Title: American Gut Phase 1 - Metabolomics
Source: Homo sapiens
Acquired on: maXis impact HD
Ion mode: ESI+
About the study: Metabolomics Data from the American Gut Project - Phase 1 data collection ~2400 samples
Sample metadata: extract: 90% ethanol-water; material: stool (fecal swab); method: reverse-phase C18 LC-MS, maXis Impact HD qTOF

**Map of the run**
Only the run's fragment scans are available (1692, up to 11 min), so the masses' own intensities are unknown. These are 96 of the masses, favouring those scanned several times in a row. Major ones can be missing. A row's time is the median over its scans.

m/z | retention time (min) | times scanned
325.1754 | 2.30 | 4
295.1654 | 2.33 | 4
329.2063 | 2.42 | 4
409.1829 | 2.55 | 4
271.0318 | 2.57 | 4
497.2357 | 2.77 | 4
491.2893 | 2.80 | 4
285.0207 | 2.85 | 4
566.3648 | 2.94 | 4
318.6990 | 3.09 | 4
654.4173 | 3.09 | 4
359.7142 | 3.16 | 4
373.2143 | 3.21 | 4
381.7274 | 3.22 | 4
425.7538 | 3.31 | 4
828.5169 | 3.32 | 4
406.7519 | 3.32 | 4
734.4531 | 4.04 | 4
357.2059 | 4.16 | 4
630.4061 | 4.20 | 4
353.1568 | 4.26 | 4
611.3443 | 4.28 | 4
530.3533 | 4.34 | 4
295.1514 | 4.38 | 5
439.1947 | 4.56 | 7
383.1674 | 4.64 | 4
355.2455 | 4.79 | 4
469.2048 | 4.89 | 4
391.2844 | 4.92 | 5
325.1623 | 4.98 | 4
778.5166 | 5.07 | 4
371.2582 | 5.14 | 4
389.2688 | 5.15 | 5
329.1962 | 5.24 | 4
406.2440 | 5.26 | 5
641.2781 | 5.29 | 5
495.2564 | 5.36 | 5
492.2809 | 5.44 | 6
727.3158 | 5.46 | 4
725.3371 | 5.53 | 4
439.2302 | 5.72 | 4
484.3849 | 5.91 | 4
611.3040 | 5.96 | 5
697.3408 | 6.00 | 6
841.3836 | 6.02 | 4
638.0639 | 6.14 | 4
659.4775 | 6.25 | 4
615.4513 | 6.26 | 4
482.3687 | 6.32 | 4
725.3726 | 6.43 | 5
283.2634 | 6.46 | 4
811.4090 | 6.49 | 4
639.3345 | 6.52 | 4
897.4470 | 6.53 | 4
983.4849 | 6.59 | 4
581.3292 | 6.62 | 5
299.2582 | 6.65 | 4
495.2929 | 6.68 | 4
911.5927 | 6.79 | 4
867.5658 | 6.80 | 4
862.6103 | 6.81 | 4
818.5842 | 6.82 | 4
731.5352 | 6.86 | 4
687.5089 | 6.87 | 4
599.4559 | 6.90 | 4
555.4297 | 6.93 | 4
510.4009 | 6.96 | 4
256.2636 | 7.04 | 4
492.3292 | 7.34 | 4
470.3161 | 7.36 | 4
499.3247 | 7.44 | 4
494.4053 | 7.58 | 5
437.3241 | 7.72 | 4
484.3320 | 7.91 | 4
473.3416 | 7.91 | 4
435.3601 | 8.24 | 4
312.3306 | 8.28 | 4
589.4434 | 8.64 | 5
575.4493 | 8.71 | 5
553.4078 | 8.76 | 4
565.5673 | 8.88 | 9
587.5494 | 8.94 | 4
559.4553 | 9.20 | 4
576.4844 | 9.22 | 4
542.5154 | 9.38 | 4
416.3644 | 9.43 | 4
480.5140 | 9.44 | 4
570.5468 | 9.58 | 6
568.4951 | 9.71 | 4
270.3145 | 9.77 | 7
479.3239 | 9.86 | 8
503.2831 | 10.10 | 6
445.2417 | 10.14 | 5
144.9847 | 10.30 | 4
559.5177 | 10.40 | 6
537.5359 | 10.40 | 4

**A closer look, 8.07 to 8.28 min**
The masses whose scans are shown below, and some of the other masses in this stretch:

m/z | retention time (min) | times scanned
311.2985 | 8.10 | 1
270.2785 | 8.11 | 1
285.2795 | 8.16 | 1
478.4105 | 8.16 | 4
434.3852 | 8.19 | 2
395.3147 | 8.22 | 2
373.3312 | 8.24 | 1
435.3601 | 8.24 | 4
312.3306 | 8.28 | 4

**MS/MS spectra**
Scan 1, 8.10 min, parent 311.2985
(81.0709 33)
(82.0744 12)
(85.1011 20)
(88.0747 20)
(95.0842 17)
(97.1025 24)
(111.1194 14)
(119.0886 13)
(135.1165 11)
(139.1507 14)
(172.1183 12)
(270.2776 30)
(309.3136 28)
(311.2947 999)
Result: By mass alone: 88.0747 C4H10NO+, 85.1011 C6H13+. Formula: undetermined. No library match.

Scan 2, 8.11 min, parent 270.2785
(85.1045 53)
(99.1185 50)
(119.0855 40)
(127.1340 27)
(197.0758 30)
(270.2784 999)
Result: Ion formula probably C17H36NO+.

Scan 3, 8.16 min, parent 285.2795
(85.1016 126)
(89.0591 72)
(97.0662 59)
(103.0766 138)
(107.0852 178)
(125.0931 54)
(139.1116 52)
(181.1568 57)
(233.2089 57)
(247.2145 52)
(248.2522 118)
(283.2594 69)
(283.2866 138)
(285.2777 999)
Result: [M+H]+ of C18H36O2; a weak lead is ethyl hexadecanoate, CCCCCCCCCCCCCCCC(=O)OCC or something close to it.

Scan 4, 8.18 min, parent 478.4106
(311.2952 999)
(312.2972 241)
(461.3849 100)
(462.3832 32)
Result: Composition C26H56NO6+; not identified further. Some main peaks are unassigned, so the spectrum may be mixed.

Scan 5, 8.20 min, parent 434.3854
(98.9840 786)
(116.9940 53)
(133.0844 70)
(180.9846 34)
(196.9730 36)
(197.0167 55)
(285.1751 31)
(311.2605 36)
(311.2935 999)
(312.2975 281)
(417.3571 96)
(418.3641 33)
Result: Composition C24H52NO5+; not identified further. Some main peaks are unassigned, so the spectrum may be mixed.

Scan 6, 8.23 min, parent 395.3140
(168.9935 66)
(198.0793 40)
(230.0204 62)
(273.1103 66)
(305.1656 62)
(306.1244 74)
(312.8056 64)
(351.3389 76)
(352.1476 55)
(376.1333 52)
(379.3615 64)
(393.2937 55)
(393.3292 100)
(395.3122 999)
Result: Ion formula probably C24H43O4+. This scan alone may not settle the call.

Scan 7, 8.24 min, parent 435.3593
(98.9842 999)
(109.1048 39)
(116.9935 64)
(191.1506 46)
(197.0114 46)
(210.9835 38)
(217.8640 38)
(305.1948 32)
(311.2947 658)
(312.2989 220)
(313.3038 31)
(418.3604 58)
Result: Tentatively Tris(2-ethylhexyl)phosphate, CCCCC(CC)COP(=O)(OCC(CC)CCCC)OCC(CC)CCCC (C24H51O4P, [M+H]+). Class: Organic phosphoric acids and derivatives. This scan alone may not settle the call.
Annotated peaks: 98.9842 H4O4P+
Chance of each structure for C24H51O4P [M+H]+: Tris(2-ethylhexyl)phosphate, CCCCC(CC)COP(=O)(OCC(CC)CCCC)OCC(CC)CCCC: 62%; dodecyl dihexyl phosphate, CCCCCCCCCCCCOP(=O)(OCCCCCC)OCCCCCC: 7%; trioctyl phosphate, CCCCCCCCOP(=O)(OCCCCCCCC)OCCCCCCCC: 5%; didodecyl hydrogen phosphate, CCCCCCCCCCCCOP(=O)(O)OCCCCCCCCCCCC: 3%; none of these: 23%

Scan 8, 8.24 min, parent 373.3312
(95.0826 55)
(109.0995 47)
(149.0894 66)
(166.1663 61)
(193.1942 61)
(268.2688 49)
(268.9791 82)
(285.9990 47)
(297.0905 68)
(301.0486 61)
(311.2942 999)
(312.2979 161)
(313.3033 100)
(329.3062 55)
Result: C22H45O4+; most likely C22H44O4 as [M+H]+. No structure assigned. This scan alone may not settle the call.
Annotated peaks: 193.1942 C14H25+; 311.2942 C20H39O2+ (C2H6O2 lost); 329.3062 C20H41O3+ (C2H4O lost)
Chance of each structure for C22H44O4 [M+H]+: 2-(2-hydroxyethoxy)ethyl octadecanoate, CCCCCCCCCCCCCCCCCC(=O)OCCOCCO: 35%; 2-(2-hydroxyethoxy)ethyl 16-methylheptadecanoate, CC(C)CCCCCCCCCCCCCCC(=O)OCCOCCO: 15%; 2-(2-hydroxyethoxy)ethyl 2-octyldecanoate, CCCCCCCCC(CCCCCCCC)C(=O)OCCOCCO: 6%; none of these: 44%

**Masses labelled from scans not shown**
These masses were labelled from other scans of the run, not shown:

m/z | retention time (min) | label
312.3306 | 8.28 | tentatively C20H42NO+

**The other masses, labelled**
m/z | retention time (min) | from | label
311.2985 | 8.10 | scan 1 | unlabelled
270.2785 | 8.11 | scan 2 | tentatively C17H36NO+
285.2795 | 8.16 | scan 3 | tentatively ethyl hexadecanoate or an isomer, C18H36O2 [M+H]+
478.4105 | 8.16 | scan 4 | probably C26H56NO6+ (the spectrum may be mixed)
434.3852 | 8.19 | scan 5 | probably C24H52NO5+ (the spectrum may be mixed)
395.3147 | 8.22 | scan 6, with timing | tentatively C24H43O4+, though it may just be [M+Na]+ of the molecule that gives 373.3312 (C22H44O4)
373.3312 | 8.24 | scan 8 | probably C22H44O4 [M+H]+
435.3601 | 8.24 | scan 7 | tentatively Tris(2-ethylhexyl)phosphate, C24H51O4P [M+H]+, usually a lab contaminant